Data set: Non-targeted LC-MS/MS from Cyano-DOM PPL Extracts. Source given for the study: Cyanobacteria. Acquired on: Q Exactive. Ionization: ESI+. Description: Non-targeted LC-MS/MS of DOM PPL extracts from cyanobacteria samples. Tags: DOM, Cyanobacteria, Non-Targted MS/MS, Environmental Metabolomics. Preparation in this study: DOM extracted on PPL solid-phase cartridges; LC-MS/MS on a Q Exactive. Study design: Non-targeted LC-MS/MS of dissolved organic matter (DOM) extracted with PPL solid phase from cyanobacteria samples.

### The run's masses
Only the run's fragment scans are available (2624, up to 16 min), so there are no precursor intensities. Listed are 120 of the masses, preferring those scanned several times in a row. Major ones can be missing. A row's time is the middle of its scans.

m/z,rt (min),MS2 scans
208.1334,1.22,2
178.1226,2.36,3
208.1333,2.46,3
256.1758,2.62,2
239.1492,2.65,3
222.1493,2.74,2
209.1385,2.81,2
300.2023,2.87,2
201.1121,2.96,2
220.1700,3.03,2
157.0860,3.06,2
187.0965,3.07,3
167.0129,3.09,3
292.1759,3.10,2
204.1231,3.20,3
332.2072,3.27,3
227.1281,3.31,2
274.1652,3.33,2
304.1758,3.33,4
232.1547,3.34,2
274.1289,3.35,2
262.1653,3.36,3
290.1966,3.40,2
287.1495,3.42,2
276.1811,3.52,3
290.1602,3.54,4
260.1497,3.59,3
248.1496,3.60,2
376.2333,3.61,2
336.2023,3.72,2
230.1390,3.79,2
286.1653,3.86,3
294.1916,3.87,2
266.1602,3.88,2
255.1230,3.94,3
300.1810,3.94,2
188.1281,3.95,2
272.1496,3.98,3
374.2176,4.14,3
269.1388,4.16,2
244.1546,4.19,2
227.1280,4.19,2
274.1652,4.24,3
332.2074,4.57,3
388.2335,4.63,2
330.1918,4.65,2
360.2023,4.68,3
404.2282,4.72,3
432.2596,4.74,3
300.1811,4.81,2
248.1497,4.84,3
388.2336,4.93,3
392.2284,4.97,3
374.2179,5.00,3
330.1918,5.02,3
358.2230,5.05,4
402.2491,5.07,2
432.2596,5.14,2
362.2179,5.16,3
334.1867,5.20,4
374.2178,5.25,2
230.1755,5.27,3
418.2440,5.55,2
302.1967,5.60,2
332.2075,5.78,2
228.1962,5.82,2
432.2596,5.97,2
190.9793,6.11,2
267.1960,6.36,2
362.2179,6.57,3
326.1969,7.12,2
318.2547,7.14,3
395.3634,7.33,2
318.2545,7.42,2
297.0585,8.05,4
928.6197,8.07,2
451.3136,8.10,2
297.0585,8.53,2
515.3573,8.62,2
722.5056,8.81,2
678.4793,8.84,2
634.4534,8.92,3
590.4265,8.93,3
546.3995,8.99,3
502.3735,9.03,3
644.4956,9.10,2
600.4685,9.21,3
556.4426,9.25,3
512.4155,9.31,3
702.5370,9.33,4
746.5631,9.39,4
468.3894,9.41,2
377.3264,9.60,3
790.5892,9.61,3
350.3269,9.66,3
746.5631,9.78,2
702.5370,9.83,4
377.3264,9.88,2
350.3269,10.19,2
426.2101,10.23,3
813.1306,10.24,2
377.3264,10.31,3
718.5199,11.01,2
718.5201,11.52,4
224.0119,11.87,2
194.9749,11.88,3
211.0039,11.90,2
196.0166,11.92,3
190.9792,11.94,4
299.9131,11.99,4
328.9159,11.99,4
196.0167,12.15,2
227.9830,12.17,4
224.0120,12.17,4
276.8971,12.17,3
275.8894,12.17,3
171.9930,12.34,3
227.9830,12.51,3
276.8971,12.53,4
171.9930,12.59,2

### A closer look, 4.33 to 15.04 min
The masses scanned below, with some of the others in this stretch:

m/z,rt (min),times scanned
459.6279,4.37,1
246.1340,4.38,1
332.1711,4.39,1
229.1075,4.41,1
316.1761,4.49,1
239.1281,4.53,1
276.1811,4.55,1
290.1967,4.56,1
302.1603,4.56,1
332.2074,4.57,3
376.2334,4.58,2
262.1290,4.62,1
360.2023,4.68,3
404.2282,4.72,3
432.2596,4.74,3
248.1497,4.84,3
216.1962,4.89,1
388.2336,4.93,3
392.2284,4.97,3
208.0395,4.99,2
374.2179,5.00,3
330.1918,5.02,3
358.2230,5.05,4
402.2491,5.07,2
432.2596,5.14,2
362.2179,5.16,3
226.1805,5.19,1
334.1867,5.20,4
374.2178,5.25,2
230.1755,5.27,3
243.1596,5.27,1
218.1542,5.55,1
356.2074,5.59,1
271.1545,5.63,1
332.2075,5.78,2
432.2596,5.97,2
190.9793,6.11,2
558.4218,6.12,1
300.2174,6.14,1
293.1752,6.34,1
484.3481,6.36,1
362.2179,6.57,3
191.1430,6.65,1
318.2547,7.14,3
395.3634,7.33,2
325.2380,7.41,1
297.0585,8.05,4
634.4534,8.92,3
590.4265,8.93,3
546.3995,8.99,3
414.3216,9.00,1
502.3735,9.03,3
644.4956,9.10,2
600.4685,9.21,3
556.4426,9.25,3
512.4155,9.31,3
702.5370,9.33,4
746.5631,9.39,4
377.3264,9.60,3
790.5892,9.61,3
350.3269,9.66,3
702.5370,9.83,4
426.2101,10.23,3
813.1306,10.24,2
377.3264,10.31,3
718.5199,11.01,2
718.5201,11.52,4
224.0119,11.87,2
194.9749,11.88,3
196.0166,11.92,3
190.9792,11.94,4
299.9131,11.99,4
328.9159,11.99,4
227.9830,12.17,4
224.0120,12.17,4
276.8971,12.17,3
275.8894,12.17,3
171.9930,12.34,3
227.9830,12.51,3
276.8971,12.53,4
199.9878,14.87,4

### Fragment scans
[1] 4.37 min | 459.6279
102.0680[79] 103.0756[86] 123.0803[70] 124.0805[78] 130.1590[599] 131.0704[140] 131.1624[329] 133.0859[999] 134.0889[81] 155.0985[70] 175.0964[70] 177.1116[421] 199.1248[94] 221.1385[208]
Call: Small ions: 130.1590 C8H20N+.

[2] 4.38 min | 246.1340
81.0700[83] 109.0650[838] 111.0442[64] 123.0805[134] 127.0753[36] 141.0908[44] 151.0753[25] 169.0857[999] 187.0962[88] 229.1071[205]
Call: Composition C11H20NO5+; not identified further.
Peak formulas, by exact mass: 81.0700 C6H9+ | 109.0650 C7H9O+ | 111.0442 C6H7O2+ | 123.0805 C8H11O+ | 141.0908 C8H13O2+ | 169.0857 C9H13O3+ (C2H7NO2 lost) | 187.0962 C9H15O4+ (C2H5NO lost) | 229.1071 C11H17O5+ (NH3 lost)

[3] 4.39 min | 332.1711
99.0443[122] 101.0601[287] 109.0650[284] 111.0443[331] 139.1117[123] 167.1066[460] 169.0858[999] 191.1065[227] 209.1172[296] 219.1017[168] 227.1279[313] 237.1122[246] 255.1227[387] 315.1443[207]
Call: Likely formula C15H22O7 ([M+NH4]+, ion C15H26NO7+).
Peak formulas, by exact mass: 99.0443 C5H7O2+ | 101.0601 C5H9O2+ | 109.0650 C7H9O+ | 111.0443 C6H7O2+ | 139.1117 C9H15O+ | 167.1066 C10H15O2+ | 169.0858 C9H13O3+ | 191.1065 C12H15O2+ | 209.1172 C12H17O3+ | 219.1017 C13H15O3+ | 227.1279 C12H19O4+ | 237.1122 C13H17O4+ | 255.1227 C13H19O5+ (C2H7NO2 lost) | 315.1443 C15H23O7+ (NH3 lost)

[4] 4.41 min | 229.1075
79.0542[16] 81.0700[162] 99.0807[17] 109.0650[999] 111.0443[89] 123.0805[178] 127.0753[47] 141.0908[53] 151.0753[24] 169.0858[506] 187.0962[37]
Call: Likely formula C11H16O5 ([M+H]+, ion C11H17O5+).
Peak formulas, by exact mass: 81.0700 C6H9+ | 109.0650 C7H9O+ | 111.0443 C6H7O2+ | 123.0805 C8H11O+ | 127.0753 C7H11O2+ | 141.0908 C8H13O2+ (C3H4O3 lost) | 169.0858 C9H13O3+ (C2H4O2 lost)

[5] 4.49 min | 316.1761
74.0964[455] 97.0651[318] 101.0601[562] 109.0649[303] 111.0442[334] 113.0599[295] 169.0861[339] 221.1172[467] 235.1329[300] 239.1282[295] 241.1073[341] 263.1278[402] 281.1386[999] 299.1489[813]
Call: Composition C15H26NO6+; not identified further.
Peak formulas, by exact mass: 97.0651 C6H9O+ | 101.0601 C5H9O2+ | 109.0649 C7H9O+ | 111.0442 C6H7O2+ | 113.0599 C6H9O2+ | 169.0861 C9H13O3+ | 221.1172 C13H17O3+ | 235.1329 C14H19O3+ | 239.1282 C13H19O4+ (C2H7NO2 lost) | 241.1073 C12H17O5+ (C3H9NO lost) | 263.1278 C15H19O4+ (2 H2O + NH3 lost) | 281.1386 C15H21O5+ (H2O + NH3 lost) | 299.1489 C15H23O6+ (NH3 lost)

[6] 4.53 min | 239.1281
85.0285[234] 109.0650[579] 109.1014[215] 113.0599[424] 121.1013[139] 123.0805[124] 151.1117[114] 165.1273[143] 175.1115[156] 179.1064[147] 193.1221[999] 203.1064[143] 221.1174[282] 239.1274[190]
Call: Composition C13H19O4+; not identified further.
Peak formulas, by exact mass: 85.0285 C4H5O2+ | 109.0650 C7H9O+ | 109.1014 C8H13+ | 113.0599 C6H9O2+ | 121.1013 C9H13+ | 123.0805 C8H11O+ | 151.1117 C10H15O+ (C3H4O3 lost) | 165.1273 C11H17O+ (C2H2O3 lost) | 175.1115 C12H15O+ (CH2O2 + H2O lost) | 179.1064 C11H15O2+ (C2H4O2 lost) | 193.1221 C12H17O2+ (CH2O2 lost) | 203.1064 C13H15O2+ (2 H2O lost) | 221.1174 C13H17O3+ (H2O lost) | 239.1274 C13H19O4+ precursor

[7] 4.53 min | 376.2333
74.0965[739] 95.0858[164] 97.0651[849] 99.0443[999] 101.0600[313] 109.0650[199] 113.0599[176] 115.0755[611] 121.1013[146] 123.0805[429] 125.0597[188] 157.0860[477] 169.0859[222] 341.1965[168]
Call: Composition C18H34NO7+; not identified further.
Peak formulas, by exact mass: 95.0858 C7H11+ | 97.0651 C6H9O+ | 99.0443 C5H7O2+ | 101.0600 C5H9O2+ | 109.0650 C7H9O+ | 113.0599 C6H9O2+ | 115.0755 C6H11O2+ | 121.1013 C9H13+ | 123.0805 C8H11O+ | 125.0597 C7H9O2+ | 157.0860 C8H13O3+ | 169.0859 C9H13O3+ | 341.1965 C18H29O6+ (H2O + NH3 lost)

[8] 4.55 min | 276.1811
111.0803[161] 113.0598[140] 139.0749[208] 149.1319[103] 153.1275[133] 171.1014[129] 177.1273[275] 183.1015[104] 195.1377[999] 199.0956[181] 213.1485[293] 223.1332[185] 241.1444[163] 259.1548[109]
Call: Composition C13H26NO5+; not identified further.
Peak formulas, by exact mass: 111.0803 C7H11O+ | 113.0598 C6H9O2+ | 139.0749 C8H11O2+ | 149.1319 C11H17+ | 153.1275 C10H17O+ | 171.1014 C9H15O3+ | 177.1273 C12H17O+ | 183.1015 C10H15O3+ | 195.1377 C12H19O2+ | 199.0956 C10H15O4+ | 213.1485 C12H21O3+ (CH5NO2 lost) | 223.1332 C13H19O3+ (2 H2O + NH3 lost) | 241.1444 C13H21O4+ (H2O + NH3 lost) | 259.1548 C13H23O5+ (NH3 lost)

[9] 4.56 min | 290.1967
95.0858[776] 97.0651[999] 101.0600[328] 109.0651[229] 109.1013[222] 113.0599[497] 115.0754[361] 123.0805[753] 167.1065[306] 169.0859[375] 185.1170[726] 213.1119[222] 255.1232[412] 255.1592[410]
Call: Likely formula C14H24O5 ([M+NH4]+, ion C14H28NO5+).
Peak formulas, by exact mass: 95.0858 C7H11+ | 97.0651 C6H9O+ | 101.0600 C5H9O2+ | 109.0651 C7H9O+ | 109.1013 C8H13+ | 113.0599 C6H9O2+ | 115.0754 C6H11O2+ | 123.0805 C8H11O+ | 185.1170 C10H17O3+ | 213.1119 C11H17O4+ | 255.1592 C14H23O4+ (H2O + NH3 lost)

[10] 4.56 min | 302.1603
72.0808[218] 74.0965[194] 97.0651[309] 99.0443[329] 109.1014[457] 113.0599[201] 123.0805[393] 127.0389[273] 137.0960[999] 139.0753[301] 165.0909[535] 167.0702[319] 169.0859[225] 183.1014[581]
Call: Composition C14H24NO6+; not identified further.
Peak formulas, by exact mass: 97.0651 C6H9O+ | 99.0443 C5H7O2+ | 109.1014 C8H13+ | 113.0599 C6H9O2+ | 123.0805 C8H11O+ | 127.0389 C6H7O3+ | 137.0960 C9H13O+ | 139.0753 C8H11O2+ | 165.0909 C10H13O2+ | 167.0702 C9H11O3+ | 169.0859 C9H13O3+ | 183.1014 C10H15O3+

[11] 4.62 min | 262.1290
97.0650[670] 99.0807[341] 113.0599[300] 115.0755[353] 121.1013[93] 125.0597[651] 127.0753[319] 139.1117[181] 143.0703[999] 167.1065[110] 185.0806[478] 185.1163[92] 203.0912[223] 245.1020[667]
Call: Composition C11H20NO6+; not identified further.
Peak formulas, by exact mass: 97.0650 C6H9O+ | 99.0807 C6H11O+ | 113.0599 C6H9O2+ | 115.0755 C6H11O2+ | 121.1013 C9H13+ | 125.0597 C7H9O2+ | 127.0753 C7H11O2+ | 139.1117 C9H15O+ | 143.0703 C7H11O3+ | 167.1065 C10H15O2+ (CH5NO4 lost) | 185.0806 C9H13O4+ (C2H7NO2 lost) | 185.1163 C10H17O3+ (CH3NO3 lost) | 203.0912 C9H15O5+ (C2H5NO lost) | 245.1020 C11H17O6+ (NH3 lost)

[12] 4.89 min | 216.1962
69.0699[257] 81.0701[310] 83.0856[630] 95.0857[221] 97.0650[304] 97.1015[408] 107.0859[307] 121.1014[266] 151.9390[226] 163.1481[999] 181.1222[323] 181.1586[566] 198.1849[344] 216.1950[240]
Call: Composition C12H26NO2+; not identified further.
Peak formulas, by exact mass: 69.0699 C5H9+ | 81.0701 C6H9+ | 83.0856 C6H11+ | 95.0857 C7H11+ | 97.0650 C6H9O+ | 97.1015 C7H13+ | 107.0859 C8H11+ | 121.1014 C9H13+ | 163.1481 C12H19+ (2 H2O + NH3 lost) | 181.1586 C12H21O+ (H2O + NH3 lost) | 198.1849 C12H24NO+ (H2O lost) | 216.1950 C12H26NO2+ precursor

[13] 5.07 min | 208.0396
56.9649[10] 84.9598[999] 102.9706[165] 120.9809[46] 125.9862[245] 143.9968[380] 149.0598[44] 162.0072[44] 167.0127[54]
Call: Probably not a sample metabolite as such: calcium adduct ion, CaC7H10N3O2+.

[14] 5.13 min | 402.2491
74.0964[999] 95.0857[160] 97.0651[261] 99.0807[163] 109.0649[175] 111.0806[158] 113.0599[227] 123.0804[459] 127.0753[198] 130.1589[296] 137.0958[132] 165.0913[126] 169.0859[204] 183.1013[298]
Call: Composition C20H36NO7+; not identified further.
Peak formulas, by exact mass: 95.0857 C7H11+ | 97.0651 C6H9O+ | 99.0807 C6H11O+ | 109.0649 C7H9O+ | 111.0806 C7H11O+ | 113.0599 C6H9O2+ | 123.0804 C8H11O+ | 127.0753 C7H11O2+ | 137.0958 C9H13O+ | 165.0913 C10H13O2+ | 169.0859 C9H13O3+ | 183.1013 C10H15O3+

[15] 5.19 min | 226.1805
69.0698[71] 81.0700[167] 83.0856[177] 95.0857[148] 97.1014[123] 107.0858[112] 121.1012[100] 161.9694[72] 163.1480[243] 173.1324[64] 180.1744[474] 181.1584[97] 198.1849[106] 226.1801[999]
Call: Composition C13H24NO2+; not identified further.
Peak formulas, by exact mass: 69.0698 C5H9+ | 81.0700 C6H9+ | 83.0856 C6H11+ | 95.0857 C7H11+ | 97.1014 C7H13+ | 107.0858 C8H11+ | 121.1012 C9H13+ | 163.1480 C12H19+ (CH5NO2 lost) | 173.1324 C13H17+ (2 H2O + NH3 lost) | 180.1744 C12H22N+ (CH2O2 lost) | 181.1584 C12H21O+ (CH3NO lost) | 198.1849 C12H24NO+ (CO lost) | 226.1801 C13H24NO2+ precursor

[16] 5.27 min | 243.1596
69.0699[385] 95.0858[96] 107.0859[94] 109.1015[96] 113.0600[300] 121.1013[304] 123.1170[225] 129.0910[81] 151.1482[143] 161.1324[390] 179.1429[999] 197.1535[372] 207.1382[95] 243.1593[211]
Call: Composition C13H23O4+; not identified further.
Peak formulas, by exact mass: 69.0699 C5H9+ | 95.0858 C7H11+ | 107.0859 C8H11+ | 109.1015 C8H13+ | 113.0600 C6H9O2+ | 121.1013 C9H13+ | 123.1170 C9H15+ | 129.0910 C7H13O2+ | 151.1482 C11H19+ (C2H4O4 lost) | 161.1324 C12H17+ | 179.1429 C12H19O+ (CH2O2 + H2O lost) | 197.1535 C12H21O2+ (CH2O2 lost) | 207.1382 C13H19O2+ (2 H2O lost) | 243.1593 C13H23O4+ precursor

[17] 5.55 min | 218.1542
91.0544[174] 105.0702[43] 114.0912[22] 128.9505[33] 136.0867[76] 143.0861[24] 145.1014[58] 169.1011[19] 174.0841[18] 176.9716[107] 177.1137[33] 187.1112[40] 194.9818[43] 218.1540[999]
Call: Likely formula C14H19NO ([M+H]+, ion C14H20NO+).
Peak formulas, by exact mass: 91.0544 C7H7+ | 105.0702 C8H9+ | 114.0912 C6H12NO+ | 143.0861 C11H11+ (C3H9NO lost) | 145.1014 C11H13+ (C3H7NO lost) | 169.1011 C13H13+ | 187.1112 C13H15O+ (CH5N lost) | 218.1540 C14H20NO+ precursor

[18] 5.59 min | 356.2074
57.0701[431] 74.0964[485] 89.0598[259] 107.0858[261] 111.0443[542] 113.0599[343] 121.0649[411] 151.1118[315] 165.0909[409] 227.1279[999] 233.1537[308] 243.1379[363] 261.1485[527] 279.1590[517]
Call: Composition C18H30NO6+; not identified further.
Peak formulas, by exact mass: 57.0701 C4H9+ | 89.0598 C4H9O2+ | 107.0858 C8H11+ | 111.0443 C6H7O2+ | 113.0599 C6H9O2+ | 121.0649 C8H9O+ | 151.1118 C10H15O+ | 165.0909 C10H13O2+ | 227.1279 C12H19O4+ | 233.1537 C15H21O2+ | 243.1379 C16H19O2+ | 261.1485 C16H21O3+ | 279.1590 C16H23O4+ (C2H7NO2 lost)

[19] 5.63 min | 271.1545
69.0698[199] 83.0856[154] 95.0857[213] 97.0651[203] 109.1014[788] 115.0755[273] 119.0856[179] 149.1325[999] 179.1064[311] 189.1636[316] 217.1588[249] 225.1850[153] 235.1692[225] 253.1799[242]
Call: Likely formula C14H22O5 ([M+H]+, ion C14H23O5+).
Peak formulas, by exact mass: 69.0698 C5H9+ | 83.0856 C6H11+ | 95.0857 C7H11+ | 97.0651 C6H9O+ | 109.1014 C8H13+ | 115.0755 C6H11O2+ | 119.0856 C9H11+ | 149.1325 C11H17+ | 179.1064 C11H15O2+ (C3H8O3 lost)

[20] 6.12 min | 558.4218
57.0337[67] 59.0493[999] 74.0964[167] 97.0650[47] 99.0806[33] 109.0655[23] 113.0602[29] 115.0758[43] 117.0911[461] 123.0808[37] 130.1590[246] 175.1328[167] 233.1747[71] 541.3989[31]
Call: Composition C27H60NO10+; not identified further. Class: Organooxygen compounds.
Peak formulas, by exact mass: 57.0337 C3H5O+ | 59.0493 C3H7O+ | 97.0650 C6H9O+ | 115.0758 C6H11O2+ | 117.0911 C6H13O2+ | 175.1328 C9H19O3+ | 233.1747 C12H25O4+

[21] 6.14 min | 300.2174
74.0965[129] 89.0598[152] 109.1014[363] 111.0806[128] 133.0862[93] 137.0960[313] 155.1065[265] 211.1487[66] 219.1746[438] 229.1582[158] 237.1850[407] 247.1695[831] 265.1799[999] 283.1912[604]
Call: Composition C16H30NO4+; not identified further.
Peak formulas, by exact mass: 109.1014 C8H13+ | 111.0806 C7H11O+ | 137.0960 C9H13O+ | 155.1065 C9H15O2+ | 211.1487 C16H19+ | 219.1746 C15H23O+ | 229.1582 C16H21O+ | 237.1850 C15H25O2+ (CH5NO2 lost) | 247.1695 C16H23O2+ (2 H2O + NH3 lost) | 265.1799 C16H25O3+ (H2O + NH3 lost) | 283.1912 C16H27O4+ (NH3 lost)

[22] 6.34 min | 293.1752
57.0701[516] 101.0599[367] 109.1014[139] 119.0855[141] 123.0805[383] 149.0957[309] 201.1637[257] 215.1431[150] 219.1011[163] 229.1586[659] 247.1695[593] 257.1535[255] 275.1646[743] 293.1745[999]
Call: Composition C17H25O4+; not identified further.
Peak formulas, by exact mass: 57.0701 C4H9+ | 101.0599 C5H9O2+ | 109.1014 C8H13+ | 119.0855 C9H11+ | 123.0805 C8H11O+ | 149.0957 C10H13O+ | 201.1637 C15H21+ (C2H4O4 lost) | 215.1431 C15H19O+ (C2H6O3 lost) | 219.1011 C13H15O3+ (C4H10O lost) | 229.1586 C16H21O+ (CH2O2 + H2O lost) | 247.1695 C16H23O2+ (CH2O2 lost) | 257.1535 C17H21O2+ (2 H2O lost) | 275.1646 C17H23O3+ (H2O lost) | 293.1745 C17H25O4+ precursor

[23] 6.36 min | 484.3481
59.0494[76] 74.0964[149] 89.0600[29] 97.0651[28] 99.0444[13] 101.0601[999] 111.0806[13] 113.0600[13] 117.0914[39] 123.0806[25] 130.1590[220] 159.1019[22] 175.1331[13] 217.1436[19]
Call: Composition C23H50NO9+; not identified further.
Peak formulas, by exact mass: 59.0494 C3H7O+ | 101.0601 C5H9O2+

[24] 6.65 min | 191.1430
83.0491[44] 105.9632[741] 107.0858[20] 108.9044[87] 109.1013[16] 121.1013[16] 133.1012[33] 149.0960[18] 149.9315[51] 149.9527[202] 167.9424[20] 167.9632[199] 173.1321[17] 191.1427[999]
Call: Tentative composition C13H19O+. Some main peaks are unassigned, so the spectrum may be mixed.

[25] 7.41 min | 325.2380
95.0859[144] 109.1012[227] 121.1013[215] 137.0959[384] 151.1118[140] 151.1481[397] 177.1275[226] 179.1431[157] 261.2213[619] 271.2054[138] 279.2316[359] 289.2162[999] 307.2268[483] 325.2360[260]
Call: Likely formula C19H32O4 ([M+H]+, ion C19H33O4+).
Peak formulas, by exact mass: 95.0859 C7H11+ | 109.1012 C8H13+ | 121.1013 C9H13+ | 137.0959 C9H13O+ | 151.1118 C10H15O+ | 151.1481 C11H19+ | 177.1275 C12H17O+ | 179.1431 C12H19O+ | 261.2213 C18H29O+ (CH2O2 + H2O lost) | 271.2054 C19H27O+ (3 H2O lost) | 279.2316 C18H31O2+ (CH2O2 lost) | 289.2162 C19H29O2+ (2 H2O lost) | 307.2268 C19H31O3+ (H2O lost) | 325.2360 C19H33O4+ precursor

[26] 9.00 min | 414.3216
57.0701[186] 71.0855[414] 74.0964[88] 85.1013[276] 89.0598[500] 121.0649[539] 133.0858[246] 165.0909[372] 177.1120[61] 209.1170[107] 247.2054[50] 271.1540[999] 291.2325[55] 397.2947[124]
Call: Composition C23H44NO5+; not identified further.
Peak formulas, by exact mass: 57.0701 C4H9+ | 71.0855 C5H11+ | 85.1013 C6H13+ | 121.0649 C8H9O+ | 165.0909 C10H13O2+ | 209.1170 C12H17O3+ | 271.1540 C14H23O5+ | 397.2947 C23H41O5+ (NH3 lost)

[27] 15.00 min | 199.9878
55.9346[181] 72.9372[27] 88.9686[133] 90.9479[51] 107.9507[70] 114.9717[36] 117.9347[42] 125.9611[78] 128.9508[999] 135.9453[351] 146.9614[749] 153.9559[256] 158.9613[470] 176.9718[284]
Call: Likely inorganic or metal-containing ion.

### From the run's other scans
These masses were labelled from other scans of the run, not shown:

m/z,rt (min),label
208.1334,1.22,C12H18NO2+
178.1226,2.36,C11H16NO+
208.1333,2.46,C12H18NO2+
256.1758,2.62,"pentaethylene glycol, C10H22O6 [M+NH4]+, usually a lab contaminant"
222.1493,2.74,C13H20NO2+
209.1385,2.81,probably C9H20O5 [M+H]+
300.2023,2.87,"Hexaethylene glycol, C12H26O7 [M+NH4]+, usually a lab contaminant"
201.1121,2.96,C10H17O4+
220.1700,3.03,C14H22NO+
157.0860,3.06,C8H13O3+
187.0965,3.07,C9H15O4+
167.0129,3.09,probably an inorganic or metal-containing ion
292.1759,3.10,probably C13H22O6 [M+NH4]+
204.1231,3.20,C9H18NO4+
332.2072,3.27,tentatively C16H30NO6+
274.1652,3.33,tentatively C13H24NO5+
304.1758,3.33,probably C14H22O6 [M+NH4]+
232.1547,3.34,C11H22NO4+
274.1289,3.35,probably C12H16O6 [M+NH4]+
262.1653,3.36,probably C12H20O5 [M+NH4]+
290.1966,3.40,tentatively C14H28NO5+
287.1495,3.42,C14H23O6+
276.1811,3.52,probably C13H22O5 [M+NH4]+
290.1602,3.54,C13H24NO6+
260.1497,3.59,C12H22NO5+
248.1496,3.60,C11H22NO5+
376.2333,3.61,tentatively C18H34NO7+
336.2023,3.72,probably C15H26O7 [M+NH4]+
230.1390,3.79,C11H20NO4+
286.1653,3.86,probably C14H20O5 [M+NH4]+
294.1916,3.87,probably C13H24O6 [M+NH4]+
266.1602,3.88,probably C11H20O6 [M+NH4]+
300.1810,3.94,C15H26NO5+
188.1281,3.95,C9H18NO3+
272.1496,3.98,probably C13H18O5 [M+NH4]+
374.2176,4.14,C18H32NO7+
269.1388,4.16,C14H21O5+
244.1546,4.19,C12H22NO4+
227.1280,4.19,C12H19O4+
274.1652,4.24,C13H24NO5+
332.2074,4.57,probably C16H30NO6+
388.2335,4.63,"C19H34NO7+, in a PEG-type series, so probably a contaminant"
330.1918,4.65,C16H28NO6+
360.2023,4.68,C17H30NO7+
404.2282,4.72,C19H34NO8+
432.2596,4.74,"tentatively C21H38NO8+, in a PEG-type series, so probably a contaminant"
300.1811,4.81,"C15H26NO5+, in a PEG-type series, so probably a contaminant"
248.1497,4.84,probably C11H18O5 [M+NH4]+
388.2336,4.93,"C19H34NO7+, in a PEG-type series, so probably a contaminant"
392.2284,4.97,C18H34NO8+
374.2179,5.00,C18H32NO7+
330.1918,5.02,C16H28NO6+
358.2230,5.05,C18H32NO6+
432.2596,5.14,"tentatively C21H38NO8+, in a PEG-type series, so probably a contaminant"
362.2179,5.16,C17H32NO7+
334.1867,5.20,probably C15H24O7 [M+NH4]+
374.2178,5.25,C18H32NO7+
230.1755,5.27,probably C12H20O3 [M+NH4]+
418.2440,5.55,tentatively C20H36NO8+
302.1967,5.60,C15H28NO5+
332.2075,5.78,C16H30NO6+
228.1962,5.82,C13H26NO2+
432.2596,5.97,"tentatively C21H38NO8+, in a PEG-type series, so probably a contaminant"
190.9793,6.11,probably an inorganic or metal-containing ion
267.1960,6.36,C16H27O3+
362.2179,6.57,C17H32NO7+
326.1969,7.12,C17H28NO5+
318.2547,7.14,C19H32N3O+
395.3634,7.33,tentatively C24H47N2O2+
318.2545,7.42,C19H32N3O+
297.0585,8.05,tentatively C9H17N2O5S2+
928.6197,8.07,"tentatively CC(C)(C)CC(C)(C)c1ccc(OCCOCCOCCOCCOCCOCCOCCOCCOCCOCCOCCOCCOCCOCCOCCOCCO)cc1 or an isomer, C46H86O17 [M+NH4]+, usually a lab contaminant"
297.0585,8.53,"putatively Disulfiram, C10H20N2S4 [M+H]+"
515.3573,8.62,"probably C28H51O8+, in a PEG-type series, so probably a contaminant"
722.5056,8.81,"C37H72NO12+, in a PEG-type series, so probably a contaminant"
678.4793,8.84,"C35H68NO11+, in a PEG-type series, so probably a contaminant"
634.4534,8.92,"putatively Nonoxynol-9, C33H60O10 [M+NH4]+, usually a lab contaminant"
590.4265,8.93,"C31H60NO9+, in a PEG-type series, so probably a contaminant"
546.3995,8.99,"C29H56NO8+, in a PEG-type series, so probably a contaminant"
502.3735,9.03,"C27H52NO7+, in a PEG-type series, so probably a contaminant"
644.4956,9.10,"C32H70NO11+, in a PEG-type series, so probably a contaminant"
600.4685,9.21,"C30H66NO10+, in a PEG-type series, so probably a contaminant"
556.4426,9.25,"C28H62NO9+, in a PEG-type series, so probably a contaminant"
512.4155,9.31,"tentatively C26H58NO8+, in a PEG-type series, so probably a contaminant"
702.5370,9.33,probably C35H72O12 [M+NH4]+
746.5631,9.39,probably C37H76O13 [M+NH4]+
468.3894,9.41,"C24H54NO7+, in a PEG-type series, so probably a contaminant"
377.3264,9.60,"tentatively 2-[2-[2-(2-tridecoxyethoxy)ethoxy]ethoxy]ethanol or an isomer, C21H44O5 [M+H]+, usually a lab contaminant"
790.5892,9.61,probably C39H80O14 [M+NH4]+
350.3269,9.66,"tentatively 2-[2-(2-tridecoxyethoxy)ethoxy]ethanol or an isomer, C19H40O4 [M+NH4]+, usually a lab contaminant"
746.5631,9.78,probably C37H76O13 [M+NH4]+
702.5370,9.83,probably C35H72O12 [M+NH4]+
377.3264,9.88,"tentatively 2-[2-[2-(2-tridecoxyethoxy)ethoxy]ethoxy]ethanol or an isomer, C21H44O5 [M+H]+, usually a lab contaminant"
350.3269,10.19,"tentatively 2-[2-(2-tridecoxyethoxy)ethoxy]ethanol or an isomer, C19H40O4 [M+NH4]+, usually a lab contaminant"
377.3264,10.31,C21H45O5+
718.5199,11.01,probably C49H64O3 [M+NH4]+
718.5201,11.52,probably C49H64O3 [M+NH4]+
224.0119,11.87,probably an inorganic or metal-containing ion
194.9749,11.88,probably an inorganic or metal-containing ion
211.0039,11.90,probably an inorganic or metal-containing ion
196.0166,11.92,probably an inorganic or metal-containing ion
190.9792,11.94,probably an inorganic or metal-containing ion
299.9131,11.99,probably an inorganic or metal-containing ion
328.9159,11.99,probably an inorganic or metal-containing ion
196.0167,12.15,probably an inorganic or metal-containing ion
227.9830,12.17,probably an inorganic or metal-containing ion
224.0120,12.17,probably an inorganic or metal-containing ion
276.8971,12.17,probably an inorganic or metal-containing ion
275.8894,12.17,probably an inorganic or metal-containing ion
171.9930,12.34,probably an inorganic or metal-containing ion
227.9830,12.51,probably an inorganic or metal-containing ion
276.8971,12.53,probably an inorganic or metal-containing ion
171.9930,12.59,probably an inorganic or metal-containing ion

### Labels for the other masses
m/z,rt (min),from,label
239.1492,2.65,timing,"probably [M+H]+ of the molecule that gives 256.1758 (pentaethylene glycol), usually a lab contaminant"
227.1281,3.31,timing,probably [M+H-H2O]+ of the molecule that gives 262.1653 (C12H20O5)
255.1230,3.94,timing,probably [M+H]+ of the molecule that gives 272.1496 (C13H18O5)
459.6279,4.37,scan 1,unknown
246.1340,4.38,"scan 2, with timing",probably [M+NH4]+ of the molecule that gives 229.1075 (C11H16O5)
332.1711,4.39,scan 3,probably C15H22O7 [M+NH4]+
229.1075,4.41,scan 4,probably C11H16O5 [M+H]+
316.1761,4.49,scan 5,C15H26NO6+
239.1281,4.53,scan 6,C13H19O4+
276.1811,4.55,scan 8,C13H26NO5+
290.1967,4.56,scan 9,probably C14H24O5 [M+NH4]+
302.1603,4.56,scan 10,C14H24NO6+
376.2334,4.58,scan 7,C18H34NO7+
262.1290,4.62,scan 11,C11H20NO6+
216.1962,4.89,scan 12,C12H26NO2+
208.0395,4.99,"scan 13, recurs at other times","probably a calcium adduct ion (perhaps background, or a peak's tail)"
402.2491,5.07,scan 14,C20H36NO7+
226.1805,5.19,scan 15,C13H24NO2+
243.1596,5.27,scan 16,C13H23O4+
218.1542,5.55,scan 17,probably C14H19NO [M+H]+
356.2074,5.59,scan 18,C18H30NO6+
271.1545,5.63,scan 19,probably C14H22O5 [M+H]+
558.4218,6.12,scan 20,C27H60NO10+
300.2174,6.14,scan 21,C16H30NO4+
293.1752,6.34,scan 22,C17H25O4+
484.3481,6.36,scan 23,C23H50NO9+
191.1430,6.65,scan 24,tentatively C13H19O+ (the spectrum may be mixed)
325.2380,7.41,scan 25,probably C19H32O4 [M+H]+
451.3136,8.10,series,"probably a PEG-type polymer or detergent, one of a series 44.026 Da apart in neutral mass"
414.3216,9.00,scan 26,"C23H44NO5+, in a PEG-type series, so probably a contaminant"
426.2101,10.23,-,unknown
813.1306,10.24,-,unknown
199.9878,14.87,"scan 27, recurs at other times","probably an inorganic or metal-containing ion (perhaps background, or a peak's tail)"

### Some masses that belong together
- At 2.62 min, 2 masses probably come from one molecule, pentaethylene glycol (C10H22O6), usually a lab contaminant: 256.1758 [M+NH4]+ and 239.1492 [M+H]+.
- At 3.36 min, 2 masses probably come from one molecule, C12H20O5: 262.1653 [M+NH4]+ and 227.1281 [M+H-H2O]+.
- At 3.98 min, 2 masses probably come from one molecule, C13H18O5: 272.1496 [M+NH4]+ and 255.1230 [M+H]+.
- At 4.41 min, 2 masses probably come from one molecule, C11H16O5: 229.1075 [M+H]+ and 246.1340 [M+NH4]+.